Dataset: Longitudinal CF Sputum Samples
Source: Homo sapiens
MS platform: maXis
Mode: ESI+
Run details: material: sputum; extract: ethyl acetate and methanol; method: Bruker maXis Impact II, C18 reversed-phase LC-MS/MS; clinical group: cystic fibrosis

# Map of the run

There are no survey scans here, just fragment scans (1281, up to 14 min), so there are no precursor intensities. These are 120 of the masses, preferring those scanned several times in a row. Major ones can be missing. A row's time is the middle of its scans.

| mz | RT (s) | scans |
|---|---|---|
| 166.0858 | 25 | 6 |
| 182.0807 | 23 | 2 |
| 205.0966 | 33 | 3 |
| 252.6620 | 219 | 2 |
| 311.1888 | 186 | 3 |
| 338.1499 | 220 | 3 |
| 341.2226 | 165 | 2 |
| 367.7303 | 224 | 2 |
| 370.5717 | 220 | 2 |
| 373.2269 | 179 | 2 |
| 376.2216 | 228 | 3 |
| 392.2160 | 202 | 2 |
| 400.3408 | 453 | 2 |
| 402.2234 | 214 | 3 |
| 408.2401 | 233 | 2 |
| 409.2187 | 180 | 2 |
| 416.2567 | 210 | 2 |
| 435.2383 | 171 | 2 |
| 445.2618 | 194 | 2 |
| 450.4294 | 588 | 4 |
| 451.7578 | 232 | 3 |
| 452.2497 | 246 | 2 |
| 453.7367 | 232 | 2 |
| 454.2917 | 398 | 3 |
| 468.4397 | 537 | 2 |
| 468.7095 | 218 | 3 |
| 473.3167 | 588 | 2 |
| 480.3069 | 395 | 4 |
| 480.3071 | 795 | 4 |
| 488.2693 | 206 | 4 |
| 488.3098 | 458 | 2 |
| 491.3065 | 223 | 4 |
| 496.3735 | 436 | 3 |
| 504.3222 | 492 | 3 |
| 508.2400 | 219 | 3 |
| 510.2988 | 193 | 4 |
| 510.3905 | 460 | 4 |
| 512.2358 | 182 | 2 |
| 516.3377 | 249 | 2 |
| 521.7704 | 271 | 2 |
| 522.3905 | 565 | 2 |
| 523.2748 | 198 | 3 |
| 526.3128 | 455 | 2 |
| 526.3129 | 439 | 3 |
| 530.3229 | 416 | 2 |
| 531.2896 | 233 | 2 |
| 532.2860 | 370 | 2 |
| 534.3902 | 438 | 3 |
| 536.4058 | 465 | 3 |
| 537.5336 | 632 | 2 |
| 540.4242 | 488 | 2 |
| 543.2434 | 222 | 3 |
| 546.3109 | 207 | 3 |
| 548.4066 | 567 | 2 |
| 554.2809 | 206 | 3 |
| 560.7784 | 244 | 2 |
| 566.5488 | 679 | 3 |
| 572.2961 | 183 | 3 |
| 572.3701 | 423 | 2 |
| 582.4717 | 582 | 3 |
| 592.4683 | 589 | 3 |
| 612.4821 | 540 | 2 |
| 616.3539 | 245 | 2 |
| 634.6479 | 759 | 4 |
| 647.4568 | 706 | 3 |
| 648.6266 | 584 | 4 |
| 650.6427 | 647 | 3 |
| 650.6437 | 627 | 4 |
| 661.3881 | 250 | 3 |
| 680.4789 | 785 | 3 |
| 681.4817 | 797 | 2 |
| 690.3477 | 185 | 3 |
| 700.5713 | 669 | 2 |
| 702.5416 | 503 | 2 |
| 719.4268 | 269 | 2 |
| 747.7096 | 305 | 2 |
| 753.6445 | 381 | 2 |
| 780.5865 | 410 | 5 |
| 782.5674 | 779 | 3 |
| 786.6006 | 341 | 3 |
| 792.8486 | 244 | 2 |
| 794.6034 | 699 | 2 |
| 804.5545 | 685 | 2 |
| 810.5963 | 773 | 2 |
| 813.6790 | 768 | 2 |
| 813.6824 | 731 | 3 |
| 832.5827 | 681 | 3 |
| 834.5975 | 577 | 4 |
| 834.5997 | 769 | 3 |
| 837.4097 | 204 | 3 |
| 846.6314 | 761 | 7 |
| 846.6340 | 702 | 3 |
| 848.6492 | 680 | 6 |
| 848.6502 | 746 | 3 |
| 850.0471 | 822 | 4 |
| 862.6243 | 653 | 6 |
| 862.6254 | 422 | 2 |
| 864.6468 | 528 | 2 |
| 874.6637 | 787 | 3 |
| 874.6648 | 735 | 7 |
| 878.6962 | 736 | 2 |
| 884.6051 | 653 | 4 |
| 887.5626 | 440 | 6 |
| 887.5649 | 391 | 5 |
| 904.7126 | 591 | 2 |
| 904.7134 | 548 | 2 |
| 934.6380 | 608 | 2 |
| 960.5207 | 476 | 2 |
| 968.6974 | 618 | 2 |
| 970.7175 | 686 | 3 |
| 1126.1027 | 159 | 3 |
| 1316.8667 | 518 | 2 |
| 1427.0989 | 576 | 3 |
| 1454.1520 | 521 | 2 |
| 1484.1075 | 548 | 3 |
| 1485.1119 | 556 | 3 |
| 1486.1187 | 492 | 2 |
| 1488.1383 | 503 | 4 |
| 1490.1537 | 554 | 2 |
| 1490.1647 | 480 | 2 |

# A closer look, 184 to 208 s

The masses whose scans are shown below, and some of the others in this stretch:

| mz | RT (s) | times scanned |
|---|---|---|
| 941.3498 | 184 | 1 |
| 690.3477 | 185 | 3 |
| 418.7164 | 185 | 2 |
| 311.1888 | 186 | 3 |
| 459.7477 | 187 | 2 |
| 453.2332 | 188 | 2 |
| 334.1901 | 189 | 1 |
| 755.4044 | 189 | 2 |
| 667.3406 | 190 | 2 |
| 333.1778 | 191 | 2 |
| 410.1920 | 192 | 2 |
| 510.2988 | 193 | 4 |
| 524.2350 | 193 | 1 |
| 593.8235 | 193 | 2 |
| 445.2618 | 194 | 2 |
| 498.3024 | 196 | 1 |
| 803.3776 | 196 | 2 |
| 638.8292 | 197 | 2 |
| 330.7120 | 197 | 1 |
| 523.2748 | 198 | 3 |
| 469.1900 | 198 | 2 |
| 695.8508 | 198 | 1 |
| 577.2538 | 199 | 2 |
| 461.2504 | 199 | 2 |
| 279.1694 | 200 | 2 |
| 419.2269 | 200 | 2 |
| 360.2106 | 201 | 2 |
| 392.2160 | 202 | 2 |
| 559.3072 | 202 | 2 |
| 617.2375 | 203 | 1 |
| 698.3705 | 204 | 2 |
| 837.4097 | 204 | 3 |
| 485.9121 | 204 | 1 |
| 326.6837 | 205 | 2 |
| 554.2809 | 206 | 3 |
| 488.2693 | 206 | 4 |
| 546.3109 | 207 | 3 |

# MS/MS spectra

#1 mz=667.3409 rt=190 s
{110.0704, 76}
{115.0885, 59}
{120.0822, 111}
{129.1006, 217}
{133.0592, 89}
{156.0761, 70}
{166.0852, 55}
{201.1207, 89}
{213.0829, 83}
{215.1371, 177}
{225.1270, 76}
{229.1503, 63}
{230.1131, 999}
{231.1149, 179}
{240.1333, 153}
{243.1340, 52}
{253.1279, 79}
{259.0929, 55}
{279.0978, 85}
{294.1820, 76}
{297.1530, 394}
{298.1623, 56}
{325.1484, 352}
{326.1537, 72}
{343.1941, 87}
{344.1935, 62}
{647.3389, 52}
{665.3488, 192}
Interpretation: Fragments with one fitting formula: 156.0761 C6H10N3O2+, 110.0704 C5H8N3+.

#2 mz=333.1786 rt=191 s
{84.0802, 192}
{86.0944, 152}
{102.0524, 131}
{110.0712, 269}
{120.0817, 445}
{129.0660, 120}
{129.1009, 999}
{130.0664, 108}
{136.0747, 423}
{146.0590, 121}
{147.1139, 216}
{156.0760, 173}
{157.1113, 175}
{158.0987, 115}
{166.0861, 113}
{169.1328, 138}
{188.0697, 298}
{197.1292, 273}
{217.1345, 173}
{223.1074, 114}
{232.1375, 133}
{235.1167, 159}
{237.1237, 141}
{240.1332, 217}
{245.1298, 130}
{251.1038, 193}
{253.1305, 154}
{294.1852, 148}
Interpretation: Fragments with one fitting formula: 156.0760 C6H10N3O2+, 84.0802 C5H10N+.

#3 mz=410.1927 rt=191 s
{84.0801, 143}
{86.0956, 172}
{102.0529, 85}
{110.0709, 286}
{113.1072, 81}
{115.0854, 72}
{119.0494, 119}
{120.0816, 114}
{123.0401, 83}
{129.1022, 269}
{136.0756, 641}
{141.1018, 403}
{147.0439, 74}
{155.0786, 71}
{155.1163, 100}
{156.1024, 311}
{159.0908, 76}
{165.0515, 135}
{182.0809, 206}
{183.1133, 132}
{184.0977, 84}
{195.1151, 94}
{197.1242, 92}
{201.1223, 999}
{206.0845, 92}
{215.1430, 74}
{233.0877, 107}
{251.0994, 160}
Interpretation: [M+H]+ of C19H27N3O7; a weak lead is Leu-Asp-Tyr, CC(C)CC(N)C(=O)NC(CC(=O)O)C(=O)NC(Cc1ccc(O)cc1)C(=O)O or something close to it. Estimated probability 0.51.
Peak assignments:
- m/z 215.1430 C15H19O+
- m/z 201.1223 C9H17N2O3+
- m/z 182.0809 C9H12NO3+
- m/z 159.0908 C10H11N2+
- m/z 156.1024 C8H14NO2+
- m/z 147.0439 C9H7O2+
- m/z 141.1018 C7H13N2O+
- m/z 136.0756 C8H10NO+
- m/z 129.1022 C6H13N2O+
- m/z 123.0401 C2H7N2O4+
- m/z 119.0494 C8H7O+
- m/z 115.0854 C5H11N2O+
- m/z 113.1072 C6H13N2+
- m/z 110.0709 C5H8N3+
- m/z 86.0956 C5H12N+
- m/z 84.0801 C5H10N+

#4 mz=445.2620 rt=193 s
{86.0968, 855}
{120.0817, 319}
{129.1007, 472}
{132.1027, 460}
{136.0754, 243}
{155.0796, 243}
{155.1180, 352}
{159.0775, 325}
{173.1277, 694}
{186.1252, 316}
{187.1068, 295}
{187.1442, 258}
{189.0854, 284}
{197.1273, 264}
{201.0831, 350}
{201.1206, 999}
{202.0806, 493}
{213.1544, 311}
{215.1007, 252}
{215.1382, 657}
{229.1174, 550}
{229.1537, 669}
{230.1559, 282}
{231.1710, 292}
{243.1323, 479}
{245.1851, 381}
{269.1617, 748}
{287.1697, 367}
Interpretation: Fragments with one fitting formula: 155.1180 C8H15N2O+, 136.0754 C8H10NO+, 86.0968 C5H12N+.

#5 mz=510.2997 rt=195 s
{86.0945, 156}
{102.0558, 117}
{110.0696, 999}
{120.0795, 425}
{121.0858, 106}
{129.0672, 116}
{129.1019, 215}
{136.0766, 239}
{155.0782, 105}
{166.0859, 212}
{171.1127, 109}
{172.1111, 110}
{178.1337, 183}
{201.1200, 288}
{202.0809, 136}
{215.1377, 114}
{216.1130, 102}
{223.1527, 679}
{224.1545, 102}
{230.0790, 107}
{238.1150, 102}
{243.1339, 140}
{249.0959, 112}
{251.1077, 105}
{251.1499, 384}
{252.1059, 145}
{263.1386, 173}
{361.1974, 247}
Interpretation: Likely formula C23H39N7O6 ([M+H]+, ion C23H40N7O6+). Estimated probability 0.82.
Peak assignments:
- m/z 361.1974 C17H25N6O3+
- m/z 263.1386 C14H19N2O3+
- m/z 251.1499 C12H19N4O2+
- m/z 223.1527 C10H23O5+
- m/z 216.1130 C12H14N3O+
- m/z 215.1377 C10H19N2O3+
- m/z 202.0809 C7H12N3O4+
- m/z 178.1337 C10H16N3+
- m/z 172.1111 C12H14N+
- m/z 171.1127 C8H15N2O2+
- m/z 166.0859 C9H12NO2+
- m/z 129.1019 C6H13N2O+
- m/z 120.0795 C8H10N+

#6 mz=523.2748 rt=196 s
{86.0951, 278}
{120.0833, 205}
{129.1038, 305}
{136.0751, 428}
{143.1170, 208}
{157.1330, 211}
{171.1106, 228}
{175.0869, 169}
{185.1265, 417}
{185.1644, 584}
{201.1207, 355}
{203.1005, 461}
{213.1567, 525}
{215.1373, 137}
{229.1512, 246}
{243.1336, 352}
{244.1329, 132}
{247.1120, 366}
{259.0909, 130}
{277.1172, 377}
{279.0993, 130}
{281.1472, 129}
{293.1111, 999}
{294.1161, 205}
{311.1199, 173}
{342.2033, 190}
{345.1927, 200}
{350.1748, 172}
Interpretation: Likely formula C25H38N4O8 ([M+H]+, ion C25H39N4O8+). A better scan would help confirm this. Estimated probability 0.90.
Peak assignments:
- m/z 350.1748 C22H24NO3+
- m/z 311.1199 C9H19N4O8+
- m/z 293.1111 C14H17N2O5+
- m/z 281.1472 C14H21N2O4+
- m/z 277.1172 C14H17N2O4+
- m/z 259.0909 C10H15N2O6+
- m/z 247.1120 C18H15O+
- m/z 244.1329 C15H18NO2+
- m/z 243.1336 C11H19N2O4+
- m/z 215.1373 C10H19N2O3+
- m/z 185.1644 C10H21N2O+
- m/z 175.0869 C10H11N2O+
- m/z 157.1330 C8H17N2O+
- m/z 143.1170 C7H15N2O+
- m/z 136.0751 C8H10NO+

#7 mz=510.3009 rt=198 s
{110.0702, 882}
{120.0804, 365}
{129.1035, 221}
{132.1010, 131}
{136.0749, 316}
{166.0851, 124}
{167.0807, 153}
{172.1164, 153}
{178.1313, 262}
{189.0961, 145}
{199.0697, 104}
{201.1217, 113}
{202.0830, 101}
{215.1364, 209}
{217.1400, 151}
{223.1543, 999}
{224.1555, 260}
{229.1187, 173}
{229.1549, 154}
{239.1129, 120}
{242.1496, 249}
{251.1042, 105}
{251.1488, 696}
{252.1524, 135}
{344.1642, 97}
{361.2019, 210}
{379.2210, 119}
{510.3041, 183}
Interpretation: Likely formula C23H39N7O6 ([M+H]+, ion C23H40N7O6+). Estimated probability 0.84.
Peak assignments:
- m/z 510.3041 C23H40N7O6+ (precursor)
- m/z 361.2019 C22H25N4O+
- m/z 251.1042 C13H11N6+
- m/z 242.1496 C11H20N3O3+
- m/z 239.1129 C10H15N4O3+
- m/z 229.1549 C11H21N2O3+
- m/z 217.1400 C7H17N6O2+
- m/z 202.0830 C8H8N7+
- m/z 167.0807 C8H11N2O2+
- m/z 166.0851 C9H12NO2+
- m/z 136.0749 C8H10NO+
- m/z 132.1010 C6H14NO2+
- m/z 120.0804 C8H10N+
- m/z 110.0702 C5H8N3+

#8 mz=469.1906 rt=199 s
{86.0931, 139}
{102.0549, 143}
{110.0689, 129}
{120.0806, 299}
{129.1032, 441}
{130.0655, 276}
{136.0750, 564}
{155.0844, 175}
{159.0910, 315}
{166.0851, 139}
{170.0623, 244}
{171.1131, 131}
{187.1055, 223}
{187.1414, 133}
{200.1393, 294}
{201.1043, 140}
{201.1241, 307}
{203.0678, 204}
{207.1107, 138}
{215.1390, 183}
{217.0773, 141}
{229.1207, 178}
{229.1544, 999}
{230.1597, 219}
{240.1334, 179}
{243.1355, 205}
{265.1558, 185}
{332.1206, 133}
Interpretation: Fragments with one fitting formula: 159.0910 C10H11N2+, 155.0844 C12H11+, 130.0655 C9H8N+, 120.0806 C8H10N+, 102.0549 C4H8NO2+.

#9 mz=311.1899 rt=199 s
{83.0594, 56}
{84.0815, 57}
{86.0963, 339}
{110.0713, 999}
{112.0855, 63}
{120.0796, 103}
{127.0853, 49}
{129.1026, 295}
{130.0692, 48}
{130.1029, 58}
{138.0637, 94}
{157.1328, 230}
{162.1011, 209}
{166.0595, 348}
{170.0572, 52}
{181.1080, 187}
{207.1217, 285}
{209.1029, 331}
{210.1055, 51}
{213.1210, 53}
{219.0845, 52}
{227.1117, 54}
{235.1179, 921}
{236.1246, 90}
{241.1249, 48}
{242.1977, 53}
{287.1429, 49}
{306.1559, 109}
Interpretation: Fragments with one fitting formula: 129.1026 C6H13N2O+, 120.0796 C8H10N+, 86.0963 C5H12N+, 83.0594 C4H7N2+.

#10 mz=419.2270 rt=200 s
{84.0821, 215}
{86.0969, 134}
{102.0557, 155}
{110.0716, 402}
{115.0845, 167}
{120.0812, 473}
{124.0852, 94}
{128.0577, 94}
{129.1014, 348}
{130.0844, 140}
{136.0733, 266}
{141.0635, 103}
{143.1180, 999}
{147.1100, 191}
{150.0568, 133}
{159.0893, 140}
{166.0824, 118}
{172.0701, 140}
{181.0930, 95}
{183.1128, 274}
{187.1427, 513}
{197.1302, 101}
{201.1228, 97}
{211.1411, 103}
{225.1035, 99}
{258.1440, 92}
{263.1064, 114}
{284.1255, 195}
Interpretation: Fragments with one fitting formula: 143.1180 C7H15N2O+, 120.0812 C8H10N+, 86.0969 C5H12N+.

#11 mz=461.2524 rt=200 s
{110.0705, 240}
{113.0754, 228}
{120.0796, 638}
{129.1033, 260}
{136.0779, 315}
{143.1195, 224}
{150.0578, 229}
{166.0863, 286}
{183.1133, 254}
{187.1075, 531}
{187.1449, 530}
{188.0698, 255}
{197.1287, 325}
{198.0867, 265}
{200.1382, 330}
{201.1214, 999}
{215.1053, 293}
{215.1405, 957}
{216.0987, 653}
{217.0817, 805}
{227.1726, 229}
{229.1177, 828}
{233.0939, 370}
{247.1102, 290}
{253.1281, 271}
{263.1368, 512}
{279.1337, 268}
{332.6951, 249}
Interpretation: Fragments with one fitting formula: 166.0863 C9H12NO2+, 120.0796 C8H10N+, 110.0705 C5H8N3+.

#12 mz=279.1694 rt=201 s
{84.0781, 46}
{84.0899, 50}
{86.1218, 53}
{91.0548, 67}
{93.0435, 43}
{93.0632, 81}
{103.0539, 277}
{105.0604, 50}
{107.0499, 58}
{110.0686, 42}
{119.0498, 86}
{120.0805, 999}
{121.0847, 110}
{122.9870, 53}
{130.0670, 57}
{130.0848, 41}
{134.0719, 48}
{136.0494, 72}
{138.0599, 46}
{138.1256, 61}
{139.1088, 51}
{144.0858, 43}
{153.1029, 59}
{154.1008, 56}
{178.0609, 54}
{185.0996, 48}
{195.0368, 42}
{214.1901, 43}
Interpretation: Likely formula C15H22N2O3 ([M+H]+, ion C15H23N2O3+). Estimated probability 0.87.
Peak assignments:
- m/z 120.0805 C8H10N+
- m/z 103.0539 C8H7+
- m/z 93.0435 C5H5N2+
- m/z 91.0548 C7H7+

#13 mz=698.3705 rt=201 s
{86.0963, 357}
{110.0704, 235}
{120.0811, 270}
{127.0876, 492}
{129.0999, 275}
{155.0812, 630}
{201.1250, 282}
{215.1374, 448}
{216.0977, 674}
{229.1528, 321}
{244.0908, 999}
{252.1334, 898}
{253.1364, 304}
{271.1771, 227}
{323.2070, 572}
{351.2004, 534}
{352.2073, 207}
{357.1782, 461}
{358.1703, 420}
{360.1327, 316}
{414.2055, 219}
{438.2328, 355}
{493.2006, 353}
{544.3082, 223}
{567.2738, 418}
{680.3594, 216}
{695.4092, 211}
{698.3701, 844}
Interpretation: Tentative composition C31H52N7O11+. A better scan would help confirm this. Estimated probability 0.74.
Peak assignments:
- m/z 698.3701 C31H52N7O11+ (precursor)
- m/z 680.3594 C31H50N7O10+
- m/z 567.2738 C25H39N6O9+
- m/z 493.2006 C21H29N6O8+
- m/z 360.1327 C21H18N3O3+
- m/z 252.1334 C12H18N3O3+
- m/z 215.1374 C10H19N2O3+
- m/z 201.1250 C12H15N3+•
- m/z 155.0812 C7H11N2O2+
- m/z 120.0811 C8H10N+
- m/z 110.0704 C5H8N3+
- m/z 86.0963 C5H12N+

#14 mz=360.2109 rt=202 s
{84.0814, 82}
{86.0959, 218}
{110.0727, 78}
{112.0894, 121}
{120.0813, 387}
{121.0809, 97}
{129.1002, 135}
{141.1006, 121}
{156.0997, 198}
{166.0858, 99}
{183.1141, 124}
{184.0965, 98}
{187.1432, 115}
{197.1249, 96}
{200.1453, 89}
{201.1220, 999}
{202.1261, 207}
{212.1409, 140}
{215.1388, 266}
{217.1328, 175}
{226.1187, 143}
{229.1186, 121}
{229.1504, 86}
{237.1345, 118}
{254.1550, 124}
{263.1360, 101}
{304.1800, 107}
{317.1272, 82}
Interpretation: Tentative composition C16H30N3O6+. A better scan would help confirm this. Estimated probability 0.71.
Structure candidates for C16H29N3O6 [M+H]+, most likely first:
- Asp-Ile-Ile, CCC(C)C(NC(=O)C(NC(=O)C(N)CC(=O)O)C(C)CC)C(=O)O, p=0.09
- Asp-Ile-Leu, CCC(C)C(NC(=O)C(N)CC(=O)O)C(=O)NC(CC(C)C)C(=O)O, p=0.06
- Leu-Asp-Leu, CC(C)CC(N)C(=O)NC(CC(=O)O)C(=O)NC(CC(C)C)C(=O)O, p=0.05
- Asp-Leu-Ile, CCC(C)C(NC(=O)C(CC(C)C)NC(=O)C(N)CC(=O)O)C(=O)O, p=0.04
- Asp-Leu-Leu, CC(C)CC(NC(=O)C(CC(C)C)NC(=O)C(N)CC(=O)O)C(=O)O, p=0.04
- none of these, p=0.72
Peak assignments:
- m/z 237.1345 C13H19NO3+•
- m/z 229.1186 C10H17N2O4+
- m/z 226.1187 C10H16N3O3+
- m/z 217.1328 C13H17N2O+
- m/z 215.1388 C10H19N2O3+
- m/z 201.1220 C9H17N2O3+
- m/z 187.1432 C9H19N2O2+
- m/z 184.0965 C9H14NO3+
- m/z 166.0858 C9H12NO2+
- m/z 120.0813 C8H10N+
- m/z 86.0959 C5H12N+
- m/z 84.0814 C5H10N+

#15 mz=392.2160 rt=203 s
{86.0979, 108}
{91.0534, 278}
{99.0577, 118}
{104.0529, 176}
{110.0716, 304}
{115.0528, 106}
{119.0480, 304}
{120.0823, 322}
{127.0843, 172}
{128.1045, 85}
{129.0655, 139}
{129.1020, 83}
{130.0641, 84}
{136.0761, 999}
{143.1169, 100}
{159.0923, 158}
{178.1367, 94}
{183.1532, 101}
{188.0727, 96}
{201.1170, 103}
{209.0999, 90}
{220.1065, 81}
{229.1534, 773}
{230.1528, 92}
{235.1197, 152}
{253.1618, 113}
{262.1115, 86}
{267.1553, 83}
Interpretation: Likely formula C20H29N3O5 ([M+H]+, ion C20H30N3O5+). Estimated probability 0.82.
Structure candidates for C20H29N3O5 [M+H]+, most likely first:
- Tyr-Pro-Ile, CCC(C)C(NC(=O)C1CCCN1C(=O)C(N)Cc1ccc(O)cc1)C(=O)O, p=0.14
- Tyr-Pro-Leu, CC(C)CC(NC(=O)C1CCCN1C(=O)C(N)Cc1ccc(O)cc1)C(=O)O, p=0.07
- Tyr-Leu-Pro, CC(C)CC(NC(=O)C(N)Cc1ccc(O)cc1)C(=O)N1CCCC1C(=O)O, p=0.06
- Tyr-Ile-Pro, CCC(C)C(NC(=O)C(N)Cc1ccc(O)cc1)C(=O)N1CCCC1C(=O)O, p=0.05
- none of these, p=0.68
Peak assignments:
- m/z 235.1197 C13H17NO3+•
- m/z 230.1528 C15H20NO+
- m/z 229.1534 C11H21N2O3+
- m/z 220.1065 C11H14N3O2+
- m/z 143.1169 C7H15N2O+
- m/z 136.0761 C8H10NO+
- m/z 130.0641 C9H8N+
- m/z 129.1020 C6H13N2O+
- m/z 129.0655 C5H9N2O2+
- m/z 119.0480 C8H7O+
- m/z 110.0716 C5H8N3+
- m/z 91.0534 C7H7+

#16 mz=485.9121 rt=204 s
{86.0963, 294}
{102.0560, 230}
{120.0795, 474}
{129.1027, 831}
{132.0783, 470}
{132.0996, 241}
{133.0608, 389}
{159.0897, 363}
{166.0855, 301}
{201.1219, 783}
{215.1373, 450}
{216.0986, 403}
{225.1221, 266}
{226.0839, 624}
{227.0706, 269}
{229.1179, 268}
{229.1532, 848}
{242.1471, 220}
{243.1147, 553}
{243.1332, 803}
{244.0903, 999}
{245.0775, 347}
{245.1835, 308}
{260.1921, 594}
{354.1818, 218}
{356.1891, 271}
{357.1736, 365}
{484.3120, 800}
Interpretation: Fragments with one fitting formula: 86.0963 C5H12N+.

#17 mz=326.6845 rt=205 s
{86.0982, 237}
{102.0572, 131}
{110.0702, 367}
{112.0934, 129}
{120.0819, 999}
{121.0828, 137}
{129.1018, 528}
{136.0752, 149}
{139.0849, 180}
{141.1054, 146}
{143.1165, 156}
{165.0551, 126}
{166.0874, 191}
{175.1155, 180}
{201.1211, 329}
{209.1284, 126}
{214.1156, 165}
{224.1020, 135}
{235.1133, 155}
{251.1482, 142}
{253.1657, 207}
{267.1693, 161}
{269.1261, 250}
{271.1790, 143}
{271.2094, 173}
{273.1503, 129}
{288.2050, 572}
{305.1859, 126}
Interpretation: Fragments with one fitting formula: 110.0702 C5H8N3+.

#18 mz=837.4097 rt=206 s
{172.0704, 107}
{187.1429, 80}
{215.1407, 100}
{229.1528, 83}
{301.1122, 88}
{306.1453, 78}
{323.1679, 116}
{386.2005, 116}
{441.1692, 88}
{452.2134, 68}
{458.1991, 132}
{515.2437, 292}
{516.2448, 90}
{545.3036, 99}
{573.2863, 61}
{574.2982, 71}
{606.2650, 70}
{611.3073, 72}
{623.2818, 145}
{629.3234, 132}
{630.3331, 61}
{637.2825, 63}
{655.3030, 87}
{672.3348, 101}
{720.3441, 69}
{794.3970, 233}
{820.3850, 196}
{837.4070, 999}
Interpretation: Precursor loses NH3 to 820.3850. Fragments with one fitting formula: 172.0704 C6H10N3O3+.

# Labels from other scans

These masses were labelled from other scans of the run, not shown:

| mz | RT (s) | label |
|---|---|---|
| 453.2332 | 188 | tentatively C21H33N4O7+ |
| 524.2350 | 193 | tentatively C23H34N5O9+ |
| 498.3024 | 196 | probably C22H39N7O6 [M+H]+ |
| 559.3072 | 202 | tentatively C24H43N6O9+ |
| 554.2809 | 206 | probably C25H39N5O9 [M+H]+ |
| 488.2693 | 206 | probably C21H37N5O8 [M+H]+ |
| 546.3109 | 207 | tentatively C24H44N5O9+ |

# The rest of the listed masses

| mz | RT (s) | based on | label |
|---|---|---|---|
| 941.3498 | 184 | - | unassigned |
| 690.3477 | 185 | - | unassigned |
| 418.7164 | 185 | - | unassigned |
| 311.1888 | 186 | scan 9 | unassigned |
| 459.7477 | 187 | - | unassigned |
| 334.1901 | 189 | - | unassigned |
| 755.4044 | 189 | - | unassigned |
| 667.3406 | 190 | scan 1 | unassigned |
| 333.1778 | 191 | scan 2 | unassigned |
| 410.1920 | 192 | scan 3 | tentatively Leu-Asp-Tyr or an isomer, C19H27N3O7 [M+H]+ |
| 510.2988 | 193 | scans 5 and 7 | probably C23H39N7O6 [M+H]+ |
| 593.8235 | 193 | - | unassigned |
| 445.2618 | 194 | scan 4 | unassigned |
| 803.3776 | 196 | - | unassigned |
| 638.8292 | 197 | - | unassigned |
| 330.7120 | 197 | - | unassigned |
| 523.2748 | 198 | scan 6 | probably C25H38N4O8 [M+H]+ |
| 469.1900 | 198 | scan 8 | unassigned |
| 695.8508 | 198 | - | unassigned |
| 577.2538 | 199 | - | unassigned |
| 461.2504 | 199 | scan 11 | unassigned |
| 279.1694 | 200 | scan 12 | probably C15H22N2O3 [M+H]+ |
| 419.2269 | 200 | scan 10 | unassigned |
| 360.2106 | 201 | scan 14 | tentatively C16H30N3O6+ |
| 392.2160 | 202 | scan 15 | probably C20H29N3O5 [M+H]+ |
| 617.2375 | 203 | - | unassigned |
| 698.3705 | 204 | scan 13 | tentatively C31H52N7O11+ |
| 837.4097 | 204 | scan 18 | unassigned |
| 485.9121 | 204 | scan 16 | unassigned |
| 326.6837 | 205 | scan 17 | unassigned |